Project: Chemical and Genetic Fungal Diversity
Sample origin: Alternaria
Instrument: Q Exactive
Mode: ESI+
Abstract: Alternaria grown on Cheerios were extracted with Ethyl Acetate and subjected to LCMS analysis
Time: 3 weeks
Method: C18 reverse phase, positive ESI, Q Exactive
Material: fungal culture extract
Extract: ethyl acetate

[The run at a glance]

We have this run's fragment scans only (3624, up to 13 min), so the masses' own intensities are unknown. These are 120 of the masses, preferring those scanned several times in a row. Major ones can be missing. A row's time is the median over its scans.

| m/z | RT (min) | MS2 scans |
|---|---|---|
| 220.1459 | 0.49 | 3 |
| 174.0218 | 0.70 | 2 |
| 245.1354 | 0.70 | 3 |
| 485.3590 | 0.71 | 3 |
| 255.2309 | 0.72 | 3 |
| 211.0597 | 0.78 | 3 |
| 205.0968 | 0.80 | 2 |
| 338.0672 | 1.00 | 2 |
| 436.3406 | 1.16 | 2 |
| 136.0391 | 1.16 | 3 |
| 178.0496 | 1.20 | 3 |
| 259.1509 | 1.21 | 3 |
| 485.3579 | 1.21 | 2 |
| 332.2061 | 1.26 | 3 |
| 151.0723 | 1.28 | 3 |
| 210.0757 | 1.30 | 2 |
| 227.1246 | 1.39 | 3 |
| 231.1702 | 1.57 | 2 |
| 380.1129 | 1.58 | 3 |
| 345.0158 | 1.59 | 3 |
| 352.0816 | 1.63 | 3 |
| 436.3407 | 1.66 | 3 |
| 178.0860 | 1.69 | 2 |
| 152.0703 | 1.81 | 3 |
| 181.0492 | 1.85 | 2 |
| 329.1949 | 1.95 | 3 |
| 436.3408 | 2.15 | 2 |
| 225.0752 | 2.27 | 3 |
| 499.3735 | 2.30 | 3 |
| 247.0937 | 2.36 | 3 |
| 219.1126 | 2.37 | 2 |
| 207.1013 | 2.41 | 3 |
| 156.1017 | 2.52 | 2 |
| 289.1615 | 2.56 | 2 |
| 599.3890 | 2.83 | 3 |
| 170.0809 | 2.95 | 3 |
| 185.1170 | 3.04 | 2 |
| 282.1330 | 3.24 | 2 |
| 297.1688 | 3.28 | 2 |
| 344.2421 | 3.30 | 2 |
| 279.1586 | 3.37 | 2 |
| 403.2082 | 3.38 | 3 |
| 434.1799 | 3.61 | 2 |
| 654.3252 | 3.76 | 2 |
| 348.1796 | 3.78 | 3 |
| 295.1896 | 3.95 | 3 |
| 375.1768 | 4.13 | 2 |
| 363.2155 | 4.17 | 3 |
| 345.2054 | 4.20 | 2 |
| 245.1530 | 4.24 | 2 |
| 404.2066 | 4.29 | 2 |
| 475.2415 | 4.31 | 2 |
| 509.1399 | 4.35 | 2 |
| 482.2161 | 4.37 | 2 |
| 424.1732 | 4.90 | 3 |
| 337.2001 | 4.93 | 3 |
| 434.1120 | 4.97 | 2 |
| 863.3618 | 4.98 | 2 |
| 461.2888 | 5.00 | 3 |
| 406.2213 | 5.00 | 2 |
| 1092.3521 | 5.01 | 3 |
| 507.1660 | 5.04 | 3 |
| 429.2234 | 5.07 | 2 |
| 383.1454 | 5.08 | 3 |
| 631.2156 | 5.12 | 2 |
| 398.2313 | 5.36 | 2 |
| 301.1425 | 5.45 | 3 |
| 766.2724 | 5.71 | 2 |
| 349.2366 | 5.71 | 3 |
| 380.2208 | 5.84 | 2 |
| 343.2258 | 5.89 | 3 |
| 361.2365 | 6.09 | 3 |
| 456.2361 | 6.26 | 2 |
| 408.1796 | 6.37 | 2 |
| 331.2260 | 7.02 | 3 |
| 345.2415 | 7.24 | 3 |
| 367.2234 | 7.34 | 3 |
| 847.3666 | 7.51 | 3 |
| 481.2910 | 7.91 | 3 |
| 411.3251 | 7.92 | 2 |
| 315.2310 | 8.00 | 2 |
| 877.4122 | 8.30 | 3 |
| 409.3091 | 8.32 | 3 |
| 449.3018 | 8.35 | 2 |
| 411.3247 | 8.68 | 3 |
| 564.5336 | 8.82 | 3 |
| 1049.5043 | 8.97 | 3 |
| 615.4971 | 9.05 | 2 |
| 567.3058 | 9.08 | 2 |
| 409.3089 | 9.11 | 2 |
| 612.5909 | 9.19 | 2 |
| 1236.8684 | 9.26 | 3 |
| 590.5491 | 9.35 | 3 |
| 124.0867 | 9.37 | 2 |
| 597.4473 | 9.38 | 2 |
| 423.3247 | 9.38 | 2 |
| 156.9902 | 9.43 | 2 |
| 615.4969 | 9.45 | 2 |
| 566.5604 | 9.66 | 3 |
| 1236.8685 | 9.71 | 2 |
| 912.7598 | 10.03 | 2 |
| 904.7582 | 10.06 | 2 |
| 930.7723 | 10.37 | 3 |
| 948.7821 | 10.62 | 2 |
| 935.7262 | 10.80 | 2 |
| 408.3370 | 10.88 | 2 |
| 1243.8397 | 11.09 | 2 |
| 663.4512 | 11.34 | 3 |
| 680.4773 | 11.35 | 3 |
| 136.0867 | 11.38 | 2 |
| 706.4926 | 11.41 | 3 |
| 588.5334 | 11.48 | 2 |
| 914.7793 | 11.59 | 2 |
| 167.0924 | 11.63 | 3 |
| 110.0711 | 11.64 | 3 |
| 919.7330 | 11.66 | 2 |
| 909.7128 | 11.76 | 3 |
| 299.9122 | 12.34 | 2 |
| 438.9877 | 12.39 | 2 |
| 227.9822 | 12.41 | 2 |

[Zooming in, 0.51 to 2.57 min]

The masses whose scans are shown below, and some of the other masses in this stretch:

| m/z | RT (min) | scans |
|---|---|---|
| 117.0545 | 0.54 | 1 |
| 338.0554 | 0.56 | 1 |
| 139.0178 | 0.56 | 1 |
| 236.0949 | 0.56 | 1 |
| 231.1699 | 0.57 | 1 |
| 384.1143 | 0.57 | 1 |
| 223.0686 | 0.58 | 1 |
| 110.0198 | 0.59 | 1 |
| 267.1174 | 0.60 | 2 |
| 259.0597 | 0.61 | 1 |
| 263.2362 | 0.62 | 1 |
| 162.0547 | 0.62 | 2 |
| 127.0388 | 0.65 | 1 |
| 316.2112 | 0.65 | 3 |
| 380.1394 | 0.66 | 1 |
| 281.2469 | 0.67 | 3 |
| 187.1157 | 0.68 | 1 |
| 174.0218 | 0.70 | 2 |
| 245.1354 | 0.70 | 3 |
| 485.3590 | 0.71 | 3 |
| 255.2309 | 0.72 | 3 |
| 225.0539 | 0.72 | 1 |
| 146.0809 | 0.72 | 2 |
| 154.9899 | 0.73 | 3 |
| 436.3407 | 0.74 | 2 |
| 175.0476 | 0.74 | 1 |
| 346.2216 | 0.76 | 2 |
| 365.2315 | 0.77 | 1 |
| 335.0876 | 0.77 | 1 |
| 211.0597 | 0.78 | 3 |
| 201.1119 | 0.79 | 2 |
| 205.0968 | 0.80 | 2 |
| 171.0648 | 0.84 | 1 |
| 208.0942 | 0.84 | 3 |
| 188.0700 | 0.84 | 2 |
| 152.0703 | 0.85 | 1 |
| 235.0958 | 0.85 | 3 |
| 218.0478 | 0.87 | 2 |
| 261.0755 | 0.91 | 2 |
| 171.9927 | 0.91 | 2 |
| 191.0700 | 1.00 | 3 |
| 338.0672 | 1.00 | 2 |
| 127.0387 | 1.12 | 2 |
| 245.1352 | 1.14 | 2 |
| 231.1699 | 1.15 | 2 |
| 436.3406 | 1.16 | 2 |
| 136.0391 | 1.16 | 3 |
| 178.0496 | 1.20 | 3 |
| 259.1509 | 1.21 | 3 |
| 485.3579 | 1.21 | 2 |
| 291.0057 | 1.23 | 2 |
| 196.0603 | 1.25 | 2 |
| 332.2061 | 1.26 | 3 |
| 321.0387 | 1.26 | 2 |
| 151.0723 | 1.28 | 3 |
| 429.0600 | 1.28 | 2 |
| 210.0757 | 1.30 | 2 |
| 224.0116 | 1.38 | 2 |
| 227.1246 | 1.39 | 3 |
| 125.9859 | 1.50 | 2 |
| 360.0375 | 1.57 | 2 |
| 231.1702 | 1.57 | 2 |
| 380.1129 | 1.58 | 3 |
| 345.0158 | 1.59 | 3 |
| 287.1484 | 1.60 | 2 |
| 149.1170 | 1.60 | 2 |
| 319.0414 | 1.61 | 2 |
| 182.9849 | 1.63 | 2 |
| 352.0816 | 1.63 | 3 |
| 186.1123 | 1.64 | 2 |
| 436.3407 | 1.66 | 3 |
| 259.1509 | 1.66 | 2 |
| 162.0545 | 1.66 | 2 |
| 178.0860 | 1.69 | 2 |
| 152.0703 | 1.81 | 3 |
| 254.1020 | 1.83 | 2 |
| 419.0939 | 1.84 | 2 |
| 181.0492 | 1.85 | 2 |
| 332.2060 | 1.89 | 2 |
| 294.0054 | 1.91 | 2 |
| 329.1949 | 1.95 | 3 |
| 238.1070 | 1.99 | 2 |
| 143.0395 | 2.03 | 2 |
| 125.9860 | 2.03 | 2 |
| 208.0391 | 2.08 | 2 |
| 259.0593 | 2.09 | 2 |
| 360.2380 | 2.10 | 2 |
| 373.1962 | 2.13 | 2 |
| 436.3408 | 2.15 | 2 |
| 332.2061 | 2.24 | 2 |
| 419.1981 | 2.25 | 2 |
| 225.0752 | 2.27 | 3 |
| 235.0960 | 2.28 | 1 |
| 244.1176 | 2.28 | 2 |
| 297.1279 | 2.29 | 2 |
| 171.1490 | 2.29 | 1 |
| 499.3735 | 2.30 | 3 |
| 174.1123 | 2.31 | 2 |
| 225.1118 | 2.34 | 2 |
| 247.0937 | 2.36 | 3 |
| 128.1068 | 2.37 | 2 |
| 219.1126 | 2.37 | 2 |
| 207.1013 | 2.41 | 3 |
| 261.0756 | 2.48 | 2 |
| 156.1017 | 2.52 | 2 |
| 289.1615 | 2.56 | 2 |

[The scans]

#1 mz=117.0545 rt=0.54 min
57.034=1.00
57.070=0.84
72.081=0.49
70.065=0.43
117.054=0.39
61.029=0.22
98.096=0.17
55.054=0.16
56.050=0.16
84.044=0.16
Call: Neutral losses: C2H4O2 to 57.034. Fragments with one fitting formula: 61.029 C2H5O2+, 57.070 C4H9+, 57.034 C3H5O+, 56.050 C3H6N+, 55.054 C4H7+.

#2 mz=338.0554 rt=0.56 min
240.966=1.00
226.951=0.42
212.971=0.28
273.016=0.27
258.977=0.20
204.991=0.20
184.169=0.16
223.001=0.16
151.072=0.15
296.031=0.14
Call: Reads as iron adduct ion (FeC13H18N2O5+). Confidence 0.65.

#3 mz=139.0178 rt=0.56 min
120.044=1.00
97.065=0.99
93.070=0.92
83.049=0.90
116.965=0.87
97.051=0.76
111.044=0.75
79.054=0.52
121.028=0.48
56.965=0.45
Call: No annotation.

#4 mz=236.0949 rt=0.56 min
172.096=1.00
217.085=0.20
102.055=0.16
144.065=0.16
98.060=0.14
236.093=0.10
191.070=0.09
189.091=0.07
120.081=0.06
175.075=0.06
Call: C9H18NO4S+; most likely C9H17NO4S as [M+H]+. No structure assigned. Confidence 0.83.
Assigned peaks: m/z 98.060 C5H8NO+ loss of C4H10O3S; m/z 102.055 C4H8NO2+ loss of C5H10O2S; m/z 120.081 C8H10N+; m/z 144.065 C6H10NO3+ loss of C3H8OS; m/z 172.096 C8H14NO3+ loss of CH4OS; m/z 236.093 precursor
Candidates for C9H17NO4S [M+H]+, with the chance of each: 0.15 CCOC(=O)C(CCS(C)=O)NC(C)=O (in silico); 0.04 CSCCC(NC(C)=O)C(=O)OCCO (in silico); 0.81 none of these

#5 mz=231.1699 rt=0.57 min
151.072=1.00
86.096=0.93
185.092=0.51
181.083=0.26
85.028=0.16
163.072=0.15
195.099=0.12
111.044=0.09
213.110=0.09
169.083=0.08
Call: Ion formula C11H23N2O3+; adduct and structure open. Much of the strong signal is not assigned to this ion.

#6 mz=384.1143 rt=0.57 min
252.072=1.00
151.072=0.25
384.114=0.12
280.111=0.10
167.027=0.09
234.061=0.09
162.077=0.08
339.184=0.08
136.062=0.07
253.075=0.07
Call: Likely S-N6-succinyladenosine, O=C(O)CC(Nc1ncnc2c1ncn2C1OC(CO)C(O)C1O)C(=O)O (C14H17N5O8, [M+H]+). Confidence 0.81.
Assigned peaks: m/z 136.062 C5H6N5+ protonated adenine; m/z 162.077 C7H8N5+; m/z 252.072 C9H10N5O4+ loss of C5H8O4; m/z 384.114 precursor
Candidates for C14H17N5O8 [M+H]+, with the chance of each: 0.81 S-N6-succinyladenosine, O=C(O)CC(Nc1ncnc2c1ncn2C1OC(CO)C(O)C1O)C(=O)O; 0.04 O=C(O)CN(CC(=O)O)c1ncnc2c1ncn2C1OC(CO)C(O)C1O; 0.04 Nc1nc2c(c(=O)[nH]1)n(CC=CC(=O)O)c(=O)n2C1OC(CO)C(O)C1O; 0.11 none of these

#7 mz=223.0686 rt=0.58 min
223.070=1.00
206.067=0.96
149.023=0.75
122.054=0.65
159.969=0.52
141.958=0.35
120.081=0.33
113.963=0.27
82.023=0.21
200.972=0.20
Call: Ion formula C8H12N2NaO4+; adduct and structure open. This ion alone may not settle the call.

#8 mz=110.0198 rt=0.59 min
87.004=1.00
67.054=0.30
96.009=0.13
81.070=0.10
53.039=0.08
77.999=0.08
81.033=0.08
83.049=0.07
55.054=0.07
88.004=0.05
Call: No confident match or formula.

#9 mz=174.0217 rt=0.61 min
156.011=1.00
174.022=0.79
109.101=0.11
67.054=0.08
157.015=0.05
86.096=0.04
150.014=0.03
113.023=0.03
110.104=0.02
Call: Tentative composition C6H8NO3S+. Confidence 0.64.
Assigned peaks: m/z 67.054 C5H7+ loss of CHNO3S; m/z 156.011 C6H6NO2S+ loss of H2O; m/z 174.022 precursor
Candidates for C6H7NO3S [M+H]+, with the chance of each: 0.14 2-(1-hydroxyethyl)-1,3-thiazole-4-carboxylic acid, CC(O)c1nc(C(=O)O)cs1; 0.86 none of these

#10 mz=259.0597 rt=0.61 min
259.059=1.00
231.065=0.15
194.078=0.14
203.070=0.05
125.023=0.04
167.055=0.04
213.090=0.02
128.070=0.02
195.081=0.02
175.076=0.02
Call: C14H11O5+; most likely C14H10O5 as [M+H]+. No structure assigned.

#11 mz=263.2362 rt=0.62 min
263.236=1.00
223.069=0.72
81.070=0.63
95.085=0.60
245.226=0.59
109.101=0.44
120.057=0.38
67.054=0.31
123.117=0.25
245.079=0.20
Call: Ion formula C18H31O+; adduct and structure open. Confidence 1.00.
Assigned peaks: m/z 67.054 C5H7+ loss of C13H24O; m/z 81.070 C6H9+ loss of C12H22O; m/z 95.085 C7H11+ loss of C11H20O; m/z 109.101 C8H13+ loss of C10H18O; m/z 123.117 C9H15+ loss of C9H16O; m/z 245.226 C18H29+ loss of H2O; m/z 263.236 precursor

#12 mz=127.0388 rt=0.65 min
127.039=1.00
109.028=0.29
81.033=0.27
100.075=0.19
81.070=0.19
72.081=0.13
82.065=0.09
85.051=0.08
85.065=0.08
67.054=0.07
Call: Ion formula C6H7O3+; adduct and structure open.

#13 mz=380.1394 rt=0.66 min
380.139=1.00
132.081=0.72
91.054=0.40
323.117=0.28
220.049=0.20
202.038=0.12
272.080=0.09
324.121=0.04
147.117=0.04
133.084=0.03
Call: [M+H]+ of C24H17N3O2; best candidate, uncertain: Benzomalvin B, CN1C(=O)c2ccccc2-n2c(nc3ccccc3c2=O)C1=Cc1ccccc1. Confidence 0.60.
Assigned peaks: m/z 91.054 C7H7+; m/z 132.081 C9H10N+; m/z 323.117 C22H15N2O+ loss of C2H3NO; m/z 380.139 precursor
Candidates for C24H17N3O2 [M+H]+, with the chance of each: 0.60 Benzomalvin B, CN1C(=O)c2ccccc2-n2c(nc3ccccc3c2=O)C1=Cc1ccccc1; 0.40 none of these

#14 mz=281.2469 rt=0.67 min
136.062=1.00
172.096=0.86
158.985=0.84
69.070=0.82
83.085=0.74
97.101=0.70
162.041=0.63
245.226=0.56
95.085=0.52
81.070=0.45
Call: Ion formula C18H33O2+; adduct and structure open. Confidence 1.00.
Assigned peaks: m/z 69.070 C5H9+; m/z 81.070 C6H9+; m/z 83.085 C6H11+ loss of C12H22O2; m/z 95.085 C7H11+ loss of C11H22O2; m/z 97.101 C7H13+ loss of C11H20O2; m/z 245.226 C18H29+ loss of 2 H2O

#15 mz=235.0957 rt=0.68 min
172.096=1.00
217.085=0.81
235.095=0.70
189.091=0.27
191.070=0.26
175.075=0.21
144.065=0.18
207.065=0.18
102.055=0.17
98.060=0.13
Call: C13H15O4+; most likely C13H14O4 as [M+H]+. No structure assigned. Confidence 0.96.
Assigned peaks: m/z 175.075 C11H11O2+ loss of C2H4O2; m/z 189.091 C12H13O2+ loss of CH2O2; m/z 191.070 C11H11O3+ loss of C2H4O; m/z 207.065 C11H11O4+ loss of C2H4; m/z 217.085 C13H13O3+ loss of H2O; m/z 235.095 precursor

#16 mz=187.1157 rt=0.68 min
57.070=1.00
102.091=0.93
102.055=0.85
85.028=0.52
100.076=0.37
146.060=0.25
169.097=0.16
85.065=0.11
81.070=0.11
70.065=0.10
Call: Tentative composition C9H16NO3+. The selected precursor is its M+1 isotope peak. Confidence 0.74.

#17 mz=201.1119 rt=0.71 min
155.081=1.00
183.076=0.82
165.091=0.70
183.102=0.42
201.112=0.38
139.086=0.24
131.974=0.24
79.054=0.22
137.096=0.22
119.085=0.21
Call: C10H17O4+; most likely C10H16O4 as [M+H]+. No structure assigned.

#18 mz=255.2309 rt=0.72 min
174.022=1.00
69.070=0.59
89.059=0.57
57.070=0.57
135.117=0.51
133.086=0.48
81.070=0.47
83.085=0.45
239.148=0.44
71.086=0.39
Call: Ion formula C16H31O2+; adduct and structure open. Confidence 1.00. Class: Fatty Acyls.
Assigned peaks: m/z 57.070 C4H9+ loss of C12H22O2; m/z 69.070 C5H9+ loss of C11H22O2; m/z 71.086 C5H11+ loss of C11H20O2; m/z 81.070 C6H9+ loss of C10H22O2; m/z 83.085 C6H11+ loss of C10H20O2; m/z 135.117 C10H15+

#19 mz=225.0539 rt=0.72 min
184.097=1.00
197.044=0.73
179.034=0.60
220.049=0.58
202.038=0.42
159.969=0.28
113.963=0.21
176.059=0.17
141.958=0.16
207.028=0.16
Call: Unassigned.

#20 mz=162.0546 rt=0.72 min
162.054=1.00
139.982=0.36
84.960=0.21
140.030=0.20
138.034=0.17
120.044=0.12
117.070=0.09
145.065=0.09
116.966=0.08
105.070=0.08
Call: Tentative composition C9H8NO2+.

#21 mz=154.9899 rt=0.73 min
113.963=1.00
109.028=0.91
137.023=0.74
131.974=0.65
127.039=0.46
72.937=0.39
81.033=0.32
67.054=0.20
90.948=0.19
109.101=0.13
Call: Reads as iron adduct ion (FeC4H7N2O+). Confidence 0.93.

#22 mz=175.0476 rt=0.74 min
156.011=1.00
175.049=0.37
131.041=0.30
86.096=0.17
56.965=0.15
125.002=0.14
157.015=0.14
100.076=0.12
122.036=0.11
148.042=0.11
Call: No annotation.

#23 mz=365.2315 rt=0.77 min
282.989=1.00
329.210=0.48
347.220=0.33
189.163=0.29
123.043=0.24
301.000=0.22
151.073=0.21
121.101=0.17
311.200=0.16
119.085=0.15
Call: C21H33O5+; most likely C21H32O5 as [M+H]+. No structure assigned. Confidence 0.85.
Assigned peaks: m/z 119.085 C9H11+; m/z 121.101 C9H13+; m/z 123.043 C7H7O2+; m/z 189.163 C14H21+ loss of C7H12O5; m/z 311.200 C21H27O2+ loss of 3 H2O; m/z 329.210 C21H29O3+ loss of 2 H2O; m/z 347.220 C21H31O4+ loss of H2O

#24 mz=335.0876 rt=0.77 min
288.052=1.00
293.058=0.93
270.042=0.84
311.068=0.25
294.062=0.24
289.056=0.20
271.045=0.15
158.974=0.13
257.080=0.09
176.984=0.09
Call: Reads as calcium adduct ion (CaC11H21NO8+). Confidence 0.54.

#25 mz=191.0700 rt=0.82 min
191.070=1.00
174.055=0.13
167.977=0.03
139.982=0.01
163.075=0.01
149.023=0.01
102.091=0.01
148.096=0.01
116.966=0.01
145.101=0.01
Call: Tentative composition C11H11O3+. This scan alone may not settle the call.

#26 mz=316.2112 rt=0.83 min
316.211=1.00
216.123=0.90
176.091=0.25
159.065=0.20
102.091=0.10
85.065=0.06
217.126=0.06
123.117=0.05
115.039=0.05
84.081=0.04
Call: [M+H]+ of C16H29NO5; best candidate, uncertain: COC(=O)CCC(=O)OCCN1C(C)(C)CC(O)CC1(C)C. Confidence 0.66.
Assigned peaks: m/z 84.081 C5H10N+; m/z 85.065 C5H9O+; m/z 102.091 C5H12NO+; m/z 115.039 C5H7O3+; m/z 123.117 C9H15+ loss of C7H15NO5; m/z 159.065 C7H11O4+ loss of C9H19NO; m/z 176.091 C7H14NO4+ loss of C9H16O; m/z 216.123 C10H18NO4+ loss of C6H12O; m/z 316.211 precursor
Candidates for C16H29NO5 [M+H]+, with the chance of each: 0.66 COC(=O)CCC(=O)OCCN1C(C)(C)CC(O)CC1(C)C; 0.06 C=C(CC(=O)OC)OOCCN1C(C)(C)CC(O)CC1(C)C; 0.03 COC(=O)CCC(=O)OCCN1C(C)(C)CCC(O)C1(C)C; 0.25 none of these

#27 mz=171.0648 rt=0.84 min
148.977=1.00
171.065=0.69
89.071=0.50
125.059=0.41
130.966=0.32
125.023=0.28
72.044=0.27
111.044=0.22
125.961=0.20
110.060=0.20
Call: C8H11O4+; most likely C8H10O4 as [M+H]+. No structure assigned.

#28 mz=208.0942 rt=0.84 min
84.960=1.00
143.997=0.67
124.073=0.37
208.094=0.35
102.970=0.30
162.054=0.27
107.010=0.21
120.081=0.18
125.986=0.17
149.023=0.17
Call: Tentative composition C9H15NNaO3+. This ion alone may not settle the call. Much of the strong signal is not assigned to this ion.

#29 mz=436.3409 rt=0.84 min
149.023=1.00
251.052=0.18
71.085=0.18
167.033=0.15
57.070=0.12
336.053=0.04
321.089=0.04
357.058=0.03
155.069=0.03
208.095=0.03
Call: C26H46NO4+; most likely C26H42O4 as [M+NH4]+. No structure assigned. Confidence 0.90. Class: Benzene and substituted derivatives.
Assigned peaks: m/z 57.070 C4H9+; m/z 71.085 C5H11+; m/z 149.023 C8H5O3+; m/z 167.033 C8H7O4+
Candidates for C26H42O4 [M+NH4]+, with the chance of each: 0.11 Dinonyl phthalate, CCCCCCCCCOC(=O)c1ccccc1C(=O)OCCCCCCCCC; 0.05 Octyl decyl phthalate, CCCCCCCCCCOC(=O)c1ccccc1C(=O)OCCCCCCCC; 0.04 1-O-heptyl 2-O-undecyl benzene-1,2-dicarboxylate, CCCCCCCCCCCOC(=O)c1ccccc1C(=O)OCCCCCCC; 0.03 bis(2-ethylheptyl) benzene-1,2-dicarboxylate, CCCCCC(CC)COC(=O)c1ccccc1C(=O)OCC(CC)CCCCC; 0.77 none of these

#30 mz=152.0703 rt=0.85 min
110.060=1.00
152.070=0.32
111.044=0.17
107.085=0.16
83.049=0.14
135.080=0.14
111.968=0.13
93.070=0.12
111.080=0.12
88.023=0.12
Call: C8H10NO2+; most likely C8H9NO2 as [M+H]+. No structure assigned. Confidence 0.82.
Assigned peaks: m/z 83.049 C5H7O+ loss of C3H3NO; m/z 93.070 C7H9+ loss of CHNO2; m/z 110.060 C6H8NO+ loss of C2H2O; m/z 111.044 C6H7O2+ loss of C2H3N; m/z 152.070 precursor
Candidates for C8H9NO2 [M+H]+, with the chance of each: 0.49 Acetaminophen, CC(=O)Nc1ccc(O)cc1; 0.13 3-Acetamidophenol, CC(=O)Nc1cccc(O)c1; 0.03 N-(6-oxocyclohexa-1,4-dien-1-yl)acetamide, CC(=O)NC1=CCC=CC1=O; 0.35 none of these

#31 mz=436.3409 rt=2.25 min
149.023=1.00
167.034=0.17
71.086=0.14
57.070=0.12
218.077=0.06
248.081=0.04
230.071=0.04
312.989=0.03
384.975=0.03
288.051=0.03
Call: Ion formula C26H46NO4+; adduct and structure open. This scan alone may not settle the call. Confidence 0.96.
Assigned peaks: m/z 57.070 C4H9+; m/z 71.086 C5H11+; m/z 149.023 C8H5O3+; m/z 167.034 C8H7O4+
Candidates for C26H42O4 [M+NH4]+, with the chance of each: 0.23 Diisononyl phthalate, CC(C)CCCCCCOC(=O)c1ccccc1C(=O)OCCCCCCC(C)C; 0.05 Dinonyl phthalate, CCCCCCCCCOC(=O)c1ccccc1C(=O)OCCCCCCCCC; 0.03 Octyl decyl phthalate, CCCCCCCCCCOC(=O)c1ccccc1C(=O)OCCCCCCCC; 0.69 none of these

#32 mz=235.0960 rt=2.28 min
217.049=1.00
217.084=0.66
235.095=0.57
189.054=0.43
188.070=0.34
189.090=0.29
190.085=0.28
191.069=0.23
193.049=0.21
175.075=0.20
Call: C13H15O4+; most likely C13H14O4 as [M+H]+. No structure assigned.

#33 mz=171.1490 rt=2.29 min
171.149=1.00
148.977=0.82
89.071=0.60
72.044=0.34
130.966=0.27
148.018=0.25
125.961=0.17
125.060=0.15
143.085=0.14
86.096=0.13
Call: Tentative composition C9H19N2O+.

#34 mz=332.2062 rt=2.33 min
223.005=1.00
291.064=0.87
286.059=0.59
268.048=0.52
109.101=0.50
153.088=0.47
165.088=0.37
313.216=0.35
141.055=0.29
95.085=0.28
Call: Tentative composition C16H30NO6+. This scan alone may not settle the call. Much of the strong signal is not assigned to this ion.

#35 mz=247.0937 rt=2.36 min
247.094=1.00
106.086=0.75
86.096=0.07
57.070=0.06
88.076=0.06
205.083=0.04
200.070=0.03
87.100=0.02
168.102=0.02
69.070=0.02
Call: Tentative composition C12H16NaO4+.

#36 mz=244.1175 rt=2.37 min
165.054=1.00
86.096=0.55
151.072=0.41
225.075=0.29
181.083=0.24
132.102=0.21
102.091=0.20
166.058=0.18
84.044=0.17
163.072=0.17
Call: Ion formula C11H18NO5+; adduct and structure open. Confidence 0.99.
Assigned peaks: m/z 165.054 C9H9O3+

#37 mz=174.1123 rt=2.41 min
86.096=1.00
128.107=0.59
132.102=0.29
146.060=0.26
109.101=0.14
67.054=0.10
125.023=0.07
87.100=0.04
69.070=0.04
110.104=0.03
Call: C8H15NO3, [M+H]+: N-acetyl-l-leucine or an isomer (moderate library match). CC(=O)NC(CC(C)C)C(=O)O The isomer N-Acetyl-D-allo-isoleucine (CCC(C)C(N=C(C)O)C(=O)O) fits about as well.
Assigned peaks: m/z 86.096 C5H12N+ loss of C3H4O3; m/z 128.107 C7H14NO+ loss of CH2O2; m/z 132.102 C6H14NO2+ loss of C2H2O

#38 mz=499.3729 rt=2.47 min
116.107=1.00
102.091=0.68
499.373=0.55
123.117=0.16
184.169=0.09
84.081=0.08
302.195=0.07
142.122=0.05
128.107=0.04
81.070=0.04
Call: C27H51N2O6+; most likely C27H50N2O6 as [M+H]+. No structure assigned. Confidence 0.97.
Assigned peaks: m/z 84.081 C5H10N+; m/z 102.091 C5H12NO+; m/z 116.107 C6H14NO+; m/z 123.117 C9H15+; m/z 128.107 C7H14NO+; m/z 142.122 C8H16NO+; m/z 184.169 C11H22NO+; m/z 302.195 C15H28NO5+ loss of C12H23NO; m/z 499.373 precursor

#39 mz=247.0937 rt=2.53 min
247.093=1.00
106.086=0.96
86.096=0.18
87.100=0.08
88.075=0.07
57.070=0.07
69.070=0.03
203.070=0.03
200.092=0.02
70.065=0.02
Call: Fragments with one fitting formula: 106.086 C4H12NO2+, 88.075 C4H10NO+, 86.096 C5H12N+, 57.070 C4H9+. Commonly read as 86.096 (leucine or isoleucine immonium), though other structures fit.

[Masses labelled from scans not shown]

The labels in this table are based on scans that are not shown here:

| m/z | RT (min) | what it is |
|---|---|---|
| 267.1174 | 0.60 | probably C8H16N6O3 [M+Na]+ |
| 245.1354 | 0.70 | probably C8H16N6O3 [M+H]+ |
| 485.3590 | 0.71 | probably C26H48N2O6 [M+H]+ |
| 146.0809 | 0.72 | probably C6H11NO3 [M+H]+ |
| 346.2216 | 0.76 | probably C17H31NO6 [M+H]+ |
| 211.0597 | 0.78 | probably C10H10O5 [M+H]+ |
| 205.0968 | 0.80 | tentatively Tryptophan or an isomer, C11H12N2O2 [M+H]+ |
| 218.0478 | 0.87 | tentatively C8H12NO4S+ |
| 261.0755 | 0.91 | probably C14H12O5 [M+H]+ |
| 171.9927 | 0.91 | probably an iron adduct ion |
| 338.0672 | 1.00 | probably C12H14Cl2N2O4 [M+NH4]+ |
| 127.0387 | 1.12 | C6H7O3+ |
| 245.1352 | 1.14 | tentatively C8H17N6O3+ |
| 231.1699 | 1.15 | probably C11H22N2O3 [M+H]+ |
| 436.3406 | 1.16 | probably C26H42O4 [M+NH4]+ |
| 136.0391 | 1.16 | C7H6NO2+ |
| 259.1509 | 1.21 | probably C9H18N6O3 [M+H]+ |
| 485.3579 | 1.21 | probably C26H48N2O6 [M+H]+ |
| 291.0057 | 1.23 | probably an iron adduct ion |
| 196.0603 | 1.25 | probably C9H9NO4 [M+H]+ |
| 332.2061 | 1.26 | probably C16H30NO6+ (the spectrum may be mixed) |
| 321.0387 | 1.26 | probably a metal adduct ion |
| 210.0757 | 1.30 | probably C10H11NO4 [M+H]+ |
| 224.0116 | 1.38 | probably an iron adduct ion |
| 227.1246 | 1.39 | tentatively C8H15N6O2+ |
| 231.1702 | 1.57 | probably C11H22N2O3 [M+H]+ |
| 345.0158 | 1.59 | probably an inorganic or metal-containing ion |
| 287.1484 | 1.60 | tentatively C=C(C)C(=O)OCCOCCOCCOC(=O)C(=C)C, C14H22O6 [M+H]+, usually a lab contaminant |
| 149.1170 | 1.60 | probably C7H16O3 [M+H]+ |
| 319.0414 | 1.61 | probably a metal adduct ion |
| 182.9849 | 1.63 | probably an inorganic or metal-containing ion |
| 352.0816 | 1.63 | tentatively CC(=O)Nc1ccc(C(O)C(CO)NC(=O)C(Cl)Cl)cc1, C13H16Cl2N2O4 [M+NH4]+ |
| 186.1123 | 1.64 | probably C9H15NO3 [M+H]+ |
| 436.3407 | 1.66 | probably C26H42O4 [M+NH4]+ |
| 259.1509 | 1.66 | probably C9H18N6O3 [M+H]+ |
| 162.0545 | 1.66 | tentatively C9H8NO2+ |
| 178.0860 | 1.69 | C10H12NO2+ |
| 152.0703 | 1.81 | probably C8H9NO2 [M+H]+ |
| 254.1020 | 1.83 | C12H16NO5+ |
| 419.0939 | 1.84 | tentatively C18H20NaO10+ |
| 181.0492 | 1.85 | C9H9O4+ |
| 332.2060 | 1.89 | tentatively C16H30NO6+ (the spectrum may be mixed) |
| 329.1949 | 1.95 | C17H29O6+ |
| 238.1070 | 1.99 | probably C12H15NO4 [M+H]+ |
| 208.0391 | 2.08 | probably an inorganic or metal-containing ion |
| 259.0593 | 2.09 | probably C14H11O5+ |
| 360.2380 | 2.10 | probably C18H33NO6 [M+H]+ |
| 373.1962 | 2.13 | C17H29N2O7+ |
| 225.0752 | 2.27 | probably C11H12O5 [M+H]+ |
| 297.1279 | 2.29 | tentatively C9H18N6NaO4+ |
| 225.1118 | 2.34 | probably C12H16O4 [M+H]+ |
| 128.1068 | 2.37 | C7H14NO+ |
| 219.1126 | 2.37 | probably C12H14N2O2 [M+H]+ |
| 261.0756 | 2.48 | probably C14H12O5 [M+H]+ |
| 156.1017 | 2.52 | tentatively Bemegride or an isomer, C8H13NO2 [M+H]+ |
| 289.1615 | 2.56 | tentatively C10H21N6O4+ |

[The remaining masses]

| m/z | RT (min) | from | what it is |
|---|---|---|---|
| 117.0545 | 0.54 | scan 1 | unknown |
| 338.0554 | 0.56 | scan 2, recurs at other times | probably an iron adduct ion (perhaps background, or a peak's tail) |
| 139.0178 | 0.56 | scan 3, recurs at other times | unknown (perhaps background, or a peak's tail) |
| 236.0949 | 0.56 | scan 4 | probably C9H17NO4S [M+H]+ |
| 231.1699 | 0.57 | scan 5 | probably C11H23N2O3+ (the spectrum may be mixed) |
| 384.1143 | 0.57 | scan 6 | likely S-N6-succinyladenosine, C14H17N5O8 [M+H]+ |
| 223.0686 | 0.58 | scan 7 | probably C8H12N2NaO4+ |
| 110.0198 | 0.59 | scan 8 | unknown |
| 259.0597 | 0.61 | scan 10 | probably C14H10O5 [M+H]+ |
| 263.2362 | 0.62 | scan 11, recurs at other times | C18H31O+ (perhaps background, or a peak's tail) |
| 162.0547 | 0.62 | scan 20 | tentatively C9H8NO2+ |
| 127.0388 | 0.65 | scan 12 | probably C6H7O3+ |
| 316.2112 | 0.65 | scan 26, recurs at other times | tentatively COC(=O)CCC(=O)OCCN1C(C)(C)CC(O)CC1(C)C, C16H29NO5 [M+H]+, usually a lab contaminant (perhaps background, or a peak's tail) |
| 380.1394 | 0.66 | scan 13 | tentatively Benzomalvin B, C24H17N3O2 [M+H]+ |
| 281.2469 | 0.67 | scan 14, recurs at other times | C18H33O2+ (perhaps background, or a peak's tail) |
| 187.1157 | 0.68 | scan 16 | perhaps an isotope peak of C9H16NO3+ |
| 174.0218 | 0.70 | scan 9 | tentatively C6H8NO3S+ |
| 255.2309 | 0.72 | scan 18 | C16H31O2+ |
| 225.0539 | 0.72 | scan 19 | unknown |
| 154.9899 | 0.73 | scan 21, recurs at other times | probably an iron adduct ion (perhaps background, or a peak's tail) |
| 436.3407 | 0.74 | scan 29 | probably C26H42O4 [M+NH4]+ |
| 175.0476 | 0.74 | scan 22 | unknown |
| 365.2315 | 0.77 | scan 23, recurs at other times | probably C21H32O5 [M+H]+ (perhaps background, or a peak's tail) |
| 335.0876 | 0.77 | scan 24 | probably a calcium adduct ion |
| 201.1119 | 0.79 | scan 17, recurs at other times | probably C10H16O4 [M+H]+ (perhaps background, or a peak's tail) |
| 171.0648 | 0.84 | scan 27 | probably C8H10O4 [M+H]+ |
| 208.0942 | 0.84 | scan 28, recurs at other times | tentatively C9H15NNaO3+ (the spectrum may be mixed) (perhaps background, or a peak's tail) |
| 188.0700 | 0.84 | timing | probably [M+H-NH3]+ of the molecule that gives 205.0968 (tentatively Tryptophan or an isomer) |
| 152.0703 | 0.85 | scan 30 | probably C8H9NO2 [M+H]+ |
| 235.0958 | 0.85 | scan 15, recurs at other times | probably C13H14O4 [M+H]+ (perhaps background, or a peak's tail) |
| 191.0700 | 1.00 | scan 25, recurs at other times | tentatively C11H11O3+ (perhaps background, or a peak's tail) |
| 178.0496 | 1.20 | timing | probably [M+H-H2O]+ of the molecule that gives 196.0603 (C9H9NO4) |
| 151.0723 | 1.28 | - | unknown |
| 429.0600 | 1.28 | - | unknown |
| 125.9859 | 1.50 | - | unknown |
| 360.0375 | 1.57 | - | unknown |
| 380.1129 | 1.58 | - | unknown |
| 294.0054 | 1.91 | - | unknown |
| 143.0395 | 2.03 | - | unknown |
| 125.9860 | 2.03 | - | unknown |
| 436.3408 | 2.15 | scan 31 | probably C26H46NO4+ |
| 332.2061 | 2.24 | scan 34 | tentatively C16H30NO6+ (the spectrum may be mixed) |
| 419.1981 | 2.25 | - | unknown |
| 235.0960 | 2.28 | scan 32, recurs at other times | probably C13H14O4 [M+H]+ (perhaps background, or a peak's tail) |
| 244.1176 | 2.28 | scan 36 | C11H18NO5+ |
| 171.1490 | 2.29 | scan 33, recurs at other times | tentatively C9H19N2O+ (perhaps background, or a peak's tail) |
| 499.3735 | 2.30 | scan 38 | probably C27H50N2O6 [M+H]+ |
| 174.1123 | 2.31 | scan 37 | tentatively N-acetyl-l-leucine or an isomer, C8H15NO3 [M+H]+ |
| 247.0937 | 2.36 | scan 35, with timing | probably [M+Na]+ of the molecule that gives 225.1118 (C12H16O4) |
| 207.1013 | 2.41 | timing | probably [M+H-H2O]+ of the molecule that gives 225.1118 (C12H16O4) |

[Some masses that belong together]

- At 0.80 min, 2 masses probably come from one molecule, tentatively Tryptophan or an isomer (C11H12N2O2): 205.0968 [M+H]+ and 188.0700 [M+H-NH3]+.
- At 1.25 min, 2 masses probably come from one molecule, C9H9NO4: 196.0603 [M+H]+ and 178.0496 [M+H-H2O]+.
- At 2.34 min, 3 masses probably come from one molecule, C12H16O4: 225.1118 [M+H]+, 247.0937 [M+Na]+ and 207.1013 [M+H-H2O]+.